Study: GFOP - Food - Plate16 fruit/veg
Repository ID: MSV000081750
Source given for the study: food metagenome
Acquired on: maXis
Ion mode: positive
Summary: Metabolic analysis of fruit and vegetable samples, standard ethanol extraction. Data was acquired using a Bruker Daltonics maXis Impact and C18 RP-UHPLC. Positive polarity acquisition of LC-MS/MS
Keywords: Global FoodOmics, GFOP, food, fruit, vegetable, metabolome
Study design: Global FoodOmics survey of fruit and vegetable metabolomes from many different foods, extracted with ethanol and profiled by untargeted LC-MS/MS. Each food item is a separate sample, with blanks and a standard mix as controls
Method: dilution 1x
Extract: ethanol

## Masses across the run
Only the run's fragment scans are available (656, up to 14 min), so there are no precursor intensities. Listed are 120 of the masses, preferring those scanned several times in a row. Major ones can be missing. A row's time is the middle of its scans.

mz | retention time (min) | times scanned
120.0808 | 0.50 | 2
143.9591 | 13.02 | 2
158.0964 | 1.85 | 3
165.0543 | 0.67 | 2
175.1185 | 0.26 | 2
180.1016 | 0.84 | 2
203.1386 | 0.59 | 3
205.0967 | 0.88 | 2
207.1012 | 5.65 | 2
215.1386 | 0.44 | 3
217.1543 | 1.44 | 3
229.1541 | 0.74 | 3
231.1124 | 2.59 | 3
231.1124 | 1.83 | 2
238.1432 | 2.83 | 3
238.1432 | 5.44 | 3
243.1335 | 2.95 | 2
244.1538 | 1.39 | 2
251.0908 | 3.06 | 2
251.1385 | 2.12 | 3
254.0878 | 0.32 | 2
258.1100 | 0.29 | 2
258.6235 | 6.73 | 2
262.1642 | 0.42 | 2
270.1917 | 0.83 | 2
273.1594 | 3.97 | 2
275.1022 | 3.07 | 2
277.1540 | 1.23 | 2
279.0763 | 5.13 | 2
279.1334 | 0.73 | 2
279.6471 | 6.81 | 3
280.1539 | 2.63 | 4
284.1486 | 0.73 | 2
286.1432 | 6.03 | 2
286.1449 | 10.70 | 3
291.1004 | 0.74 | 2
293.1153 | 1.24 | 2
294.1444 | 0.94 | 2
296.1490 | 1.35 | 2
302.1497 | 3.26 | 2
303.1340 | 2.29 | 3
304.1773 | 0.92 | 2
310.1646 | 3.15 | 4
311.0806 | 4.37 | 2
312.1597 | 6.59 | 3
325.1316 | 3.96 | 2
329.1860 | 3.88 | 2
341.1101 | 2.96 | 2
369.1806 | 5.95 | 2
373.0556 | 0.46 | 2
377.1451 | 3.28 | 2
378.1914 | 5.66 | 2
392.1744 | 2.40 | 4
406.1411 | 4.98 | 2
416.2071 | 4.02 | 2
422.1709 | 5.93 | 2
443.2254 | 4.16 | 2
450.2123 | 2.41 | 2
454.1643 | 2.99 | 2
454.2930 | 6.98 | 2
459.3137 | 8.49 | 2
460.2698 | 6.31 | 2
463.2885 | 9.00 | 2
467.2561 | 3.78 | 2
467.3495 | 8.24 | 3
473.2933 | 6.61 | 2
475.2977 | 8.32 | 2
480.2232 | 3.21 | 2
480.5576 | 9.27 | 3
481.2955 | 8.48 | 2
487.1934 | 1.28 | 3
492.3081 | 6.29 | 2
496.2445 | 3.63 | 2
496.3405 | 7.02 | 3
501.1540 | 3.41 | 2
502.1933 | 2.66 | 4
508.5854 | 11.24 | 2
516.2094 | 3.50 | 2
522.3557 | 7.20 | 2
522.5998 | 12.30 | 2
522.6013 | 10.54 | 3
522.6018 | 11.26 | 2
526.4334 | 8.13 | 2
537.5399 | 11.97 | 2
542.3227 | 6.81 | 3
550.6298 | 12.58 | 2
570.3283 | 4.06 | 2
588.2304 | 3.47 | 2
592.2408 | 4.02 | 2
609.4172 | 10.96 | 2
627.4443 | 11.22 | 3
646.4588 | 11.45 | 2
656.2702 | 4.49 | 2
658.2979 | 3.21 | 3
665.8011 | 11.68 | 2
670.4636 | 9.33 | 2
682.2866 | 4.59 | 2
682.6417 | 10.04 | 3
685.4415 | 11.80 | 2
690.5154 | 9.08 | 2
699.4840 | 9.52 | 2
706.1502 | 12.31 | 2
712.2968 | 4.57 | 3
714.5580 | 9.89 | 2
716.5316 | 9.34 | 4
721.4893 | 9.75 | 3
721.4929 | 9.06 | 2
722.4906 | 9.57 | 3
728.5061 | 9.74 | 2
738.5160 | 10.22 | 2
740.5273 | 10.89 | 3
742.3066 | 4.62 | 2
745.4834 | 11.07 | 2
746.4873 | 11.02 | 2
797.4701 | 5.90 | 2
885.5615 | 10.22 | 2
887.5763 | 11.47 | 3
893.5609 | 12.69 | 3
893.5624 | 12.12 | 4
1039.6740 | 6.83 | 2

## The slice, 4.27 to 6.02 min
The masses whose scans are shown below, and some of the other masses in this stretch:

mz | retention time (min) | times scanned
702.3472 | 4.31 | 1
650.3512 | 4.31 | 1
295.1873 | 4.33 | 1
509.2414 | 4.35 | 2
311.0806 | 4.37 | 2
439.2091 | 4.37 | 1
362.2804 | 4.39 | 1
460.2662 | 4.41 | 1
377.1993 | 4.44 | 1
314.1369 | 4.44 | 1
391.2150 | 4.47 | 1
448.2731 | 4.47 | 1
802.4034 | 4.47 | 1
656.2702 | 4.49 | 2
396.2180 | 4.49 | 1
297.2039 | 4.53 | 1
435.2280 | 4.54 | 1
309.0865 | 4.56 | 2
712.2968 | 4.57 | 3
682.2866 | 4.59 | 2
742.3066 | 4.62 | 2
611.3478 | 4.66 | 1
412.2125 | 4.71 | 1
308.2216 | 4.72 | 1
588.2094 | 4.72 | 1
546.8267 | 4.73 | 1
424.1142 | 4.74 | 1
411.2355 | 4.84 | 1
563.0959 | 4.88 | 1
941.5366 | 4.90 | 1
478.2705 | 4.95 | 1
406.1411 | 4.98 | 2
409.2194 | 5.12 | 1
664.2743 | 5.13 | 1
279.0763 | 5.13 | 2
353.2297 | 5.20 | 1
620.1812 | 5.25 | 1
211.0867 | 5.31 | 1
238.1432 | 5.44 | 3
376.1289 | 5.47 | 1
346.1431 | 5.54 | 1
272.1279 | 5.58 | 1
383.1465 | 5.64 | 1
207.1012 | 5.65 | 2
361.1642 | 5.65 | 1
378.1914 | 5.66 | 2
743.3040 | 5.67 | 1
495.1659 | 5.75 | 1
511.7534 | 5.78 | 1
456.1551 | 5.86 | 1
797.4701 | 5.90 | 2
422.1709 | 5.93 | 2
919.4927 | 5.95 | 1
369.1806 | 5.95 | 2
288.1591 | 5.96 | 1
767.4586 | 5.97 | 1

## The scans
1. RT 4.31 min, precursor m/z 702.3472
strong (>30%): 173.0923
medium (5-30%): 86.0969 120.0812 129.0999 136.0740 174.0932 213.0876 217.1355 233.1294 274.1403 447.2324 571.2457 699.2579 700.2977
Small ions: 173.0923 C7H13N2O3+, 120.0812 C8H10N+, 86.0969 C5H12N+. Tentative formulas, best first: C39H49FN5O4S+, score 0.29. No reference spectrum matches.

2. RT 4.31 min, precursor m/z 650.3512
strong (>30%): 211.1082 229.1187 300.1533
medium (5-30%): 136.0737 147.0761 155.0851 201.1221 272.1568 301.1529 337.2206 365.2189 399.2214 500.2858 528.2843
Small ions: 155.0851 C12H11+, 147.0761 C5H11N2O3+. Formula: undetermined. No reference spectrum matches.

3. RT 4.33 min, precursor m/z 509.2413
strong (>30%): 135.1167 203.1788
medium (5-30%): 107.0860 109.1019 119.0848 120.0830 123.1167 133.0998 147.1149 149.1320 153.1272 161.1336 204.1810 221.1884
Small ions: 153.1272 C10H17O+, 149.1320 C11H17+, 135.1167 C10H15+, 123.1167 C9H15+, 119.0848 C9H11+, 107.0860 C8H11+. Formula: undetermined. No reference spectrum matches.

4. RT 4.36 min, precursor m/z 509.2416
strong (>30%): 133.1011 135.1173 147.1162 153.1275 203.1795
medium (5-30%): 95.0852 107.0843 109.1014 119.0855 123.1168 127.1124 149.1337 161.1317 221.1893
Small ions: 161.1317 C12H17+, 153.1275 C10H17O+, 147.1162 C11H15+, 135.1173 C10H15+, 133.1011 C10H13+, 123.1168 C9H15+, 119.0855 C9H11+, 109.1014 C8H13+, 95.0852 C7H11+. Formula: undetermined. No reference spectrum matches.

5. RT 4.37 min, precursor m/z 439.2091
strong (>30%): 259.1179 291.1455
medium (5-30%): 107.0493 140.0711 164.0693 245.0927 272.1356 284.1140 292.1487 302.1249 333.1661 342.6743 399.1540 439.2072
Small ions: 140.0711 C7H10NO2+, 107.0493 C7H7O+. Formula: undetermined. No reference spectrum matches.

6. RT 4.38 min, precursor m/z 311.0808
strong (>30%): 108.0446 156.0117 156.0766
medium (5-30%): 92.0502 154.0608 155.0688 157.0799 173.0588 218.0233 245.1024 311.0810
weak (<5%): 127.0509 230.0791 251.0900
[M+H]+ of C12H14N4O4S, probably Sulfadimethoxine, COc1cc(NS(=O)(=O)c2ccc(N)cc2)nc(OC)n1. Likely class: Benzene and substituted derivatives.
Annotated peaks: 92.0502: C6H6N+ (piece *c1ccc(N)cc1); 108.0446: C6H6NO+; 154.0608: C6H8N3O2+ (piece *Nc1cc(OC)nc(OC)n1); 156.0117: C6H6NO2S+ (piece *S(=O)(=O)c1ccc(N)cc1); 156.0766: C6H10N3O2+ (piece *Nc1cc(OC)nc(OC)n1); 218.0233: C6H8N3O4S+ (piece *S(=O)(=O)Nc1cc(OC)nc(OC)n1); 245.1024: C12H13N4O2+ (loss of H2O2S); 311.0810: C12H15N4O4S+ (precursor)
Candidates for C12H14N4O4S [M+H]+, with the chance of each: Sulfadimethoxine, COc1cc(NS(=O)(=O)c2ccc(N)cc2)nc(OC)n1, p=79%; sulphamoprine, COc1cc(OC)nc(NS(=O)(=O)c2ccc(N)cc2)n1, p=9%; Sulfadoxine, COc1ncnc(NS(=O)(=O)c2ccc(N)cc2)c1OC, p=5%; something else, p=7%

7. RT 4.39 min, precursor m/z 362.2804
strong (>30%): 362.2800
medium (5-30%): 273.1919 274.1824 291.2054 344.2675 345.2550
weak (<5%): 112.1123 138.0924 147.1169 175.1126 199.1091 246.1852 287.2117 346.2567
Losses from the precursor: NH3 to 345.2550. Small ions: 147.1169 C11H15+, 112.1123 C7H14N+. Formula: undetermined. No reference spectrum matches.

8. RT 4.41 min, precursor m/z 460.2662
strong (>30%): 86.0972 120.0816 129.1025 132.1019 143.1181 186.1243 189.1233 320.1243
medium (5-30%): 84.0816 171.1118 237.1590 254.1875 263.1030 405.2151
Small ions: 143.1181 C7H15N2O+, 132.1019 C6H14NO2+, 129.1025 C6H13N2O+. Formula: undetermined. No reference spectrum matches.

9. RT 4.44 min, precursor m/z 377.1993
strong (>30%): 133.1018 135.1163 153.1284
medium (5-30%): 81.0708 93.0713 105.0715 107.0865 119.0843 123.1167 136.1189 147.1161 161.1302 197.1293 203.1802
Small ions: 147.1161 C11H15+, 135.1163 C10H15+, 123.1167 C9H15+. Formula: undetermined. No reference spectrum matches.

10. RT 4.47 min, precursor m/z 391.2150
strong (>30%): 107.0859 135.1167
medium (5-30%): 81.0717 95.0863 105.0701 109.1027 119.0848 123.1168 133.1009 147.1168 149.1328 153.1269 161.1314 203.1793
Small ions: 149.1328 C11H17+, 147.1168 C11H15+, 135.1167 C10H15+, 133.1009 C10H13+, 123.1168 C9H15+, 119.0848 C9H11+, 107.0859 C8H11+, 105.0701 C8H9+. Formula: undetermined. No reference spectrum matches.

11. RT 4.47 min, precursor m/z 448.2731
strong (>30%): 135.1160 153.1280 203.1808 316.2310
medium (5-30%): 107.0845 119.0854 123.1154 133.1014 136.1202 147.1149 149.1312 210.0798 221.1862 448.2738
Losses from the precursor: C5H8O4 to 316.2310. Small ions: 133.1014 C10H13+, 119.0854 C9H11+. Formula: undetermined. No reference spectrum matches.

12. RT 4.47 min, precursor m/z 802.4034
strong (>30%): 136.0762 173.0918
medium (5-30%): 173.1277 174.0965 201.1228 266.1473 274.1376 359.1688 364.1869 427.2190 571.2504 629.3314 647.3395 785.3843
Small ions: 173.0918 C7H13N2O3+, 136.0762 C8H10NO+. Formula: undetermined. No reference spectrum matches.

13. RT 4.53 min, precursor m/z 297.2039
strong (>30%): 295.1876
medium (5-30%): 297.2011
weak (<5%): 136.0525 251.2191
Best ion formula, uncertain: C15H30NaO4+.

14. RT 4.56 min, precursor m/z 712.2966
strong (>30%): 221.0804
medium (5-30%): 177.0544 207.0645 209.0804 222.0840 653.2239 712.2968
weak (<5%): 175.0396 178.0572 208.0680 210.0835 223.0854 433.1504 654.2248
Best ion formula, uncertain: C37H46NO13+.
Annotated peaks: 177.0544: C10H9O3+; 207.0645: C11H11O4+; 209.0804: C11H13O4+; 221.0804: C12H13O4+; 653.2239: C34H37O13+ (loss of C3H9N); 712.2968: C37H46NO13+ (precursor)

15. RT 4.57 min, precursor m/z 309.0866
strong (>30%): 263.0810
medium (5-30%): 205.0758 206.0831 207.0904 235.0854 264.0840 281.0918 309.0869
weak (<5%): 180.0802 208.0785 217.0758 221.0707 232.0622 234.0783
[M+H]+ of C17H12N2O4, probably Flazin, O=C(O)c1cc2c([nH]c3ccccc32)c(-c2ccc(CO)o2)n1. Likely class: Harmala alkaloids.
Annotated peaks: 205.0758: C14H9N2+; 206.0831: C14H10N2+•; 235.0854: C15H11N2O+ (loss of C2H2O3); 263.0810: C16H11N2O2+ (loss of CH2O2); 281.0918: C16H13N2O3+ (loss of CO); 309.0869: C17H13N2O4+ (precursor)
Candidates for C17H12N2O4 [M+H]+, with the chance of each: Flazin, O=C(O)c1cc2c([nH]c3ccccc32)c(-c2ccc(CO)o2)n1, p=81%; something else, p=19%

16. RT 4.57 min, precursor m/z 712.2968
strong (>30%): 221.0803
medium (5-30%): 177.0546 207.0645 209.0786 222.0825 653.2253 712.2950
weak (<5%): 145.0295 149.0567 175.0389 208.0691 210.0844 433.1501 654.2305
Best ion formula, uncertain: C37H46NO13+.
Annotated peaks: 177.0546: C10H9O3+; 207.0645: C11H11O4+; 221.0803: C12H13O4+; 712.2950: C37H46NO13+ (precursor)

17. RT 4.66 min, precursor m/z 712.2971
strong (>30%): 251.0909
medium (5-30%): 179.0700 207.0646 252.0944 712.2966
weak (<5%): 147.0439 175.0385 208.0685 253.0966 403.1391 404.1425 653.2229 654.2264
Formula: undetermined. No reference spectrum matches.

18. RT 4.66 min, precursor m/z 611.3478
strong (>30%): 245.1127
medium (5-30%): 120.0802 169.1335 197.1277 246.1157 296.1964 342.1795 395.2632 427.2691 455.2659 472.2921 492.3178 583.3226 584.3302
Small ions: 169.1335 C9H17N2O+, 120.0802 C8H10N+. Formula: undetermined. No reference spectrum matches.

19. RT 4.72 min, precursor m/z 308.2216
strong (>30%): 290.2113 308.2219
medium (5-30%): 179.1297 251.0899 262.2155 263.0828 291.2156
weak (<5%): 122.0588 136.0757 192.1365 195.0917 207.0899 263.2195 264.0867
Best ion formula, uncertain: C18H30NO3+. This spectrum alone may not be enough to confirm it.
Annotated peaks: 136.0757: C8H10NO+; 179.1297: C11H17NO+•; 262.2155: C17H28NO+ (loss of CH2O2); 290.2113: C18H28NO2+ (loss of H2O); 308.2219: C18H30NO3+ (precursor)

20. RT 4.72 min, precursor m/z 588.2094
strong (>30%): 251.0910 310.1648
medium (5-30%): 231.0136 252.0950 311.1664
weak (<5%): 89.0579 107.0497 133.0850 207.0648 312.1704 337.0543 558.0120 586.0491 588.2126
Tentative formulas, best first: C33H31N3NaO6+, score 0.10. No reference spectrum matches.

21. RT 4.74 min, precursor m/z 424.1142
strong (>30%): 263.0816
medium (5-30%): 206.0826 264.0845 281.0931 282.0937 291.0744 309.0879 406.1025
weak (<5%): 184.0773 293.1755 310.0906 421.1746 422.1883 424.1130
Ion C21H18N3O7+, likely [M+H]+ of C21H17N3O7; structure open.
Annotated peaks: 263.0816: C16H11N2O2+; 309.0879: C17H13N2O4+; 406.1025: C21H16N3O6+ (loss of H2O); 424.1130: C21H18N3O7+ (precursor)
Candidates for C21H17N3O7 [M+H]+, with the chance of each: O=C(O)CC(NC(=O)c1cc2c([nH]c3ccccc32)c(-c2ccc(CO)o2)n1)C(=O)O (in silico), p=17%; something else, p=83%

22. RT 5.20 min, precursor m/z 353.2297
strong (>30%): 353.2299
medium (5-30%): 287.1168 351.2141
Ion C18H34NaO5+, likely [M+Na]+ of C18H34O5; structure open.

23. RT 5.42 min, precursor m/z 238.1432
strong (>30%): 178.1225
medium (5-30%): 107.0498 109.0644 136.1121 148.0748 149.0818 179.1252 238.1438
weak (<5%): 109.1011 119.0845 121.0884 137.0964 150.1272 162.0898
Ion C13H20NO3+, likely [M+H]+ of C13H19NO3; structure open.
Annotated peaks: 107.0498: C7H7O+; 109.0644: C7H9O+; 136.1121: C9H14N+; 137.0964: C9H13O+; 148.0748: C9H10NO+ (loss of C4H10O2); 178.1225: C11H16NO+ (loss of C2H4O2); 238.1438: C13H20NO3+ (precursor)

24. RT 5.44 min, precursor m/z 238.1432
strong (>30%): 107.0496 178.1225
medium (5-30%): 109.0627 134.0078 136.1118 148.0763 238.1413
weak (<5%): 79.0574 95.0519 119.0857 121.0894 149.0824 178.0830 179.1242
Ion C13H20NO3+, likely [M+H]+ of C13H19NO3; structure open.
Annotated peaks: 107.0496: C7H7O+; 136.1118: C9H14N+; 148.0763: C9H10NO+ (loss of C4H10O2); 178.1225: C11H16NO+ (loss of C2H4O2); 238.1413: C13H20NO3+ (precursor)

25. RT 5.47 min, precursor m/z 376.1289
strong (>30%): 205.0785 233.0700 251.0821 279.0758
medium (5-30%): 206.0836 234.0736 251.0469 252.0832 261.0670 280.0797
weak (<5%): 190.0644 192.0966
Best ion formula, uncertain: C21H18N3O4+.
Annotated peaks: 190.0644: C14H8N+; 233.0700: C15H9N2O+; 251.0821: C15H11N2O2+; 279.0758: C16H11N2O3+ (loss of C5H7NO)
Candidates for C21H17N3O4 [M+H]+, with the chance of each: O=C(O)C1CCCN1C(=O)c1cc2c([nH]c3ccccc32)c(-c2ccoc2)n1 (in silico), p=14%; something else, p=86%

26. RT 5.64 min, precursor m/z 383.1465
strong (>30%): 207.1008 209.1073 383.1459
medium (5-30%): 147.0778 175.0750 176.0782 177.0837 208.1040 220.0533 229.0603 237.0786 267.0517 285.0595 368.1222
Composition C20H24NaO6+; not identified further. Another ion of the same compound would help confirm this.

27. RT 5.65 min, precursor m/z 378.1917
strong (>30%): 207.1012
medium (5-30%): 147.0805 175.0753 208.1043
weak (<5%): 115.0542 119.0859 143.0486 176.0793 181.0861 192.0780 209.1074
Ion C20H28NO6+, likely [M+NH4]+ of C20H24O6; structure open.
Annotated peaks: 147.0805: C10H11O+; 175.0753: C11H11O2+; 207.1012: C12H15O3+
Candidates for C20H24O6 [M+NH4]+, with the chance of each: COc1cc(C2CC(C)c3cc(OC)c(O)c(OC)c32)cc(OC)c1O, p=18%; COc1cc(C=CC(C)c2cc(OC)c(O)c(OC)c2)cc(OC)c1O, p=9%; COc1cc(C2CCCc3cc(OC)c(O)c(OC)c32)cc(OC)c1O (in silico), p=3%; something else, p=70%

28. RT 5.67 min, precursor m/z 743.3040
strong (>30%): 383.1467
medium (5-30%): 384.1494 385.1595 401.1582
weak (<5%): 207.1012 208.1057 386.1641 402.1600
Appears at about the same time as scan 27, and the two masses fit one molecule, C20H24O6, as [M+NH4]+ there and [2M+Na]+ here. That would make the ion C40H48NaO12+.
Annotated peaks: 383.1467: C20H24NaO6+; 385.1595: C29H21O+

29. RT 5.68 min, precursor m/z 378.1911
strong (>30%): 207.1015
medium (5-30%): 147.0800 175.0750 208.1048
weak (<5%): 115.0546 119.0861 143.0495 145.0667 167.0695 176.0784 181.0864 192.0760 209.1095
Ion C20H28NO6+, likely [M+NH4]+ of C20H24O6; structure open.
Annotated peaks: 147.0800: C10H11O+; 167.0695: C9H11O3+; 175.0750: C11H11O2+; 207.1015: C12H15O3+
Candidates for C20H24O6 [M+NH4]+, with the chance of each: COc1cc(C2CC(C)c3cc(OC)c(O)c(OC)c32)cc(OC)c1O, p=18%; COc1cc(C=CC(C)c2cc(OC)c(O)c(OC)c2)cc(OC)c1O, p=9%; COc1cc(C2CCCc3cc(OC)c(O)c(OC)c32)cc(OC)c1O (in silico), p=3%; something else, p=70%

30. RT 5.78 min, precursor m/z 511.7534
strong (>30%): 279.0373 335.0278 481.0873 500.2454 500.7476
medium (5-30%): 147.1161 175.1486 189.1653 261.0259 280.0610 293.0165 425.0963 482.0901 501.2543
Small ions: 147.1161 C11H15+. Formula: undetermined. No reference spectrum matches.

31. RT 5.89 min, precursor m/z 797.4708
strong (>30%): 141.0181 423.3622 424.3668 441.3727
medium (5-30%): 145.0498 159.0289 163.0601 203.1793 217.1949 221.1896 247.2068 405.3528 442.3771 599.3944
[M+H]+ of C42H68O14; a weak lead is Soyasaponin III, CC1(C)CC(O)C2(C)CCC3(C)C(=CCC4C5(C)CCC(OC6OC(C(=O)O)C(O)C(O)C6OC6OC(CO)C(O)C(O)C6O)C(C)(CO)C5CCC43C)C2C1 or something close to it. Likely class: Prenol lipids.
Annotated peaks: 141.0181: C6H5O4+; 145.0498: C6H9O4+; 159.0289: C6H7O5+; 163.0601: C6H11O5+; 203.1793: C15H23+; 217.1949: C16H25+; 221.1896: C15H25O+; 405.3528: C30H45+; 423.3622: C30H47O+; 441.3727: C30H49O2+; 599.3944: C36H55O7+

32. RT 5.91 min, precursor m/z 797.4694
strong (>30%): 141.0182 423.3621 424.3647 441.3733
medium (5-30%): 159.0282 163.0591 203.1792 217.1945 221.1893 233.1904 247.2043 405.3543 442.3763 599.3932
[M+H]+ of C42H68O14; a weak lead is Soyasaponin III, CC1(C)CC(O)C2(C)CCC3(C)C(=CCC4C5(C)CCC(OC6OC(C(=O)O)C(O)C(O)C6OC6OC(CO)C(O)C(O)C6O)C(C)(CO)C5CCC43C)C2C1 or something close to it. Likely class: Prenol lipids.
Annotated peaks: 141.0182: C6H5O4+; 159.0282: C6H7O5+; 163.0591: C6H11O5+; 203.1792: C15H23+; 217.1945: C16H25+; 221.1893: C15H25O+; 233.1904: C16H25O+; 423.3621: C30H47O+; 441.3733: C30H49O2+; 599.3932: C36H55O7+

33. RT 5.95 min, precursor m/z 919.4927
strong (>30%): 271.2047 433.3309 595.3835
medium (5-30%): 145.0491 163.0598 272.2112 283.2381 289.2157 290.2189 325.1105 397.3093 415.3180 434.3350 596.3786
Ion C45H75O19+, likely [M+H]+ of C45H74O19; structure open. Likely class: Steroids and steroid derivatives.
Annotated peaks: 145.0491: C6H9O4+; 163.0598: C6H11O5+; 271.2047: C19H27O+; 289.2157: C19H29O2+; 397.3093: C27H41O2+; 433.3309: C27H45O4+; 595.3835: C33H55O9+
Candidates for C45H74O19 [M+H]+, with the chance of each: CC1=C(CCC(C)COC2OC(CO)C(O)C(O)C2O)OC2CC3C4CCC5CC(OC6OC(CO)C(O)C(O)C6OC6OC(CO)C(O)C(O)C6O)C(O)CC5(C)C4CCC3(C)C12, p=4%; CC1CCC2(OC1)OC1CC3C4CCC5CC(OC6OC(CO)C(O)C(OC7OC(CO)C(O)C(O)C7OC7OC(CO)C(O)C(O)C7O)C6O)C(O)CC5(C)C4CCC3(C)C1C2C, p=4%; CC1CCC2(OC1)OC1CC3C4CCC5CC(OC6OC(CO)C(OC7OC(CO)C(O)C(O)C7O)C(O)C6OC6OC(CO)C(O)C(O)C6O)C(O)CC5(C)C4CCC3(C)C1C2C, p=3%; something else, p=89%

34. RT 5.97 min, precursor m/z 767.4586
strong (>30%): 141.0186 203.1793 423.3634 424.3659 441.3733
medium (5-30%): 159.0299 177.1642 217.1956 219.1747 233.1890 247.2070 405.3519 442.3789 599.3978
Likely Soyasaponin IV, CC1(C)CC(O)C2(C)CCC3(C)C(=CCC4C5(C)CCC(OC6OC(C(=O)O)C(O)C(O)C6OC6OCC(O)C(O)C6O)C(C)(CO)C5CCC43C)C2C1 or a close isomer (C41H66O13, [M+H]+).
Annotated peaks: 141.0186: C6H5O4+; 177.1642: C13H21+; 203.1793: C15H23+; 217.1956: C16H25+; 219.1747: C15H23O+; 233.1890: C16H25O+; 405.3519: C30H45+; 423.3634: C30H47O+; 441.3733: C30H49O2+; 599.3978: C29H59O12+
Candidates for C41H66O13 [M+H]+, with the chance of each: Soyasaponin IV, CC1(C)CC(O)C2(C)CCC3(C)C(=CCC4C5(C)CCC(OC6OC(C(=O)O)C(O)C(O)C6OC6OCC(O)C(O)C6O)C(C)(CO)C5CCC43C)C2C1, p=31%; CC1(C)CC(O)C2(C)CCC3(C)C(=CCC4C5(C)CCC(OC6OC(C(=O)O)C(O)C(O)C6OC6OC(CO)C(O)C6O)C(C)(CO)C5CCC43C)C2C1, p=5%; something else, p=64%

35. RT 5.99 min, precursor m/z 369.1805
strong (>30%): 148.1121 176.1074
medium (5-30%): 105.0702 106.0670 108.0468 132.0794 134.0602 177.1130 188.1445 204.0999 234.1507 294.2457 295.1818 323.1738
Ion C21H25N2O4+, likely [M+H]+ of C21H24N2O4; structure open. Likely class: Carboxylic acids and derivatives. This scan alone may not settle the call.
Annotated peaks: 105.0702: C8H9+; 134.0602: C8H8NO+; 148.1121: C10H14N+; 176.1074: C11H14NO+; 323.1738: C20H23N2O2+ (loss of CH2O2)

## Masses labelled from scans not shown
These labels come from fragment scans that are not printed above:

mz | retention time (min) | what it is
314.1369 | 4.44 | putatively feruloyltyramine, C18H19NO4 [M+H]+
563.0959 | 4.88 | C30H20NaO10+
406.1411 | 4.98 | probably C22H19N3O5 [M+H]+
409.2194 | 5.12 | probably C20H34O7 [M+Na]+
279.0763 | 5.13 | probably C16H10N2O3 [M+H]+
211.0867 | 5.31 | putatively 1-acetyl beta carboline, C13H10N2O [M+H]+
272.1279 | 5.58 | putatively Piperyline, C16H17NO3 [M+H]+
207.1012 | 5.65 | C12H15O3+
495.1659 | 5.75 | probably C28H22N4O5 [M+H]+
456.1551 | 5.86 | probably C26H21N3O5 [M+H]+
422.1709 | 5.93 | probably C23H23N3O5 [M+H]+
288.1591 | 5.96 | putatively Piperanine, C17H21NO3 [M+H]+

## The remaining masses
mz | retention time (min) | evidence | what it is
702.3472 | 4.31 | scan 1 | unlabelled
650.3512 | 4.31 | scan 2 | unlabelled
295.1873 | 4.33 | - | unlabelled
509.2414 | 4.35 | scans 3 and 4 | unlabelled
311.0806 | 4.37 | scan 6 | likely Sulfadimethoxine, C12H14N4O4S [M+H]+, often an added standard
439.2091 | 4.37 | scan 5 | unlabelled
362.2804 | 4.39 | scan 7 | unlabelled
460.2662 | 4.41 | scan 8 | unlabelled
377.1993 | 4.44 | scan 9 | unlabelled
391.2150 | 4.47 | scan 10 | unlabelled
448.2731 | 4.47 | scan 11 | unlabelled
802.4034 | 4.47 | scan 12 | unlabelled
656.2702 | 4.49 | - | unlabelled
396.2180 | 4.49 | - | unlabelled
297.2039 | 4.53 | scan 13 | tentatively C15H30NaO4+
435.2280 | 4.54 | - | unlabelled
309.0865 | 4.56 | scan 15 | likely Flazin, C17H12N2O4 [M+H]+
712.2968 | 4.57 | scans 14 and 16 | tentatively C37H46NO13+
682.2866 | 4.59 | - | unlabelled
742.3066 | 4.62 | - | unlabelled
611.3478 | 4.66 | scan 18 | unlabelled
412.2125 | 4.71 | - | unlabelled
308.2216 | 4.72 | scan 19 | tentatively C18H30NO3+
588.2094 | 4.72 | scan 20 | unlabelled
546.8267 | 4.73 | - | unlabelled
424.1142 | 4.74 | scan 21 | probably C21H17N3O7 [M+H]+
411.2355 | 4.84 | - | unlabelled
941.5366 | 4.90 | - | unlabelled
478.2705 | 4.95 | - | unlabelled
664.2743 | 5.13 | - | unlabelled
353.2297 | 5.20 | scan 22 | probably C18H34O5 [M+Na]+
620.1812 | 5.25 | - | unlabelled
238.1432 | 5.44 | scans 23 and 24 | probably C13H19NO3 [M+H]+
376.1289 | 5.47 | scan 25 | tentatively C21H18N3O4+
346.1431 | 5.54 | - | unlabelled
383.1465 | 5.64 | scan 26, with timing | probably [M+Na]+ of the molecule that gives 378.1914 (C20H24O6)
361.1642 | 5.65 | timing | probably [M+H]+ of the molecule that gives 378.1914 (C20H24O6)
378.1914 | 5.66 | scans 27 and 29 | probably C20H24O6 [M+NH4]+
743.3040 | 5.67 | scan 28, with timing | probably [2M+Na]+ of the molecule that gives 378.1914 (C20H24O6)
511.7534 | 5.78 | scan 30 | unlabelled
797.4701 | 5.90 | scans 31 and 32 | tentatively Soyasaponin III or an isomer, C42H68O14 [M+H]+
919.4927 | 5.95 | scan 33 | probably C45H74O19 [M+H]+
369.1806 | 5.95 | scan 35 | probably C21H24N2O4 [M+H]+
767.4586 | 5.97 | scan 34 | likely Soyasaponin IV or an isomer, C41H66O13 [M+H]+

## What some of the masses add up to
- At 5.66 min, 4 masses probably come from one molecule, C20H24O6: 378.1914 [M+NH4]+, 361.1642 [M+H]+, 383.1465 [M+Na]+ and 743.3040 [2M+Na]+.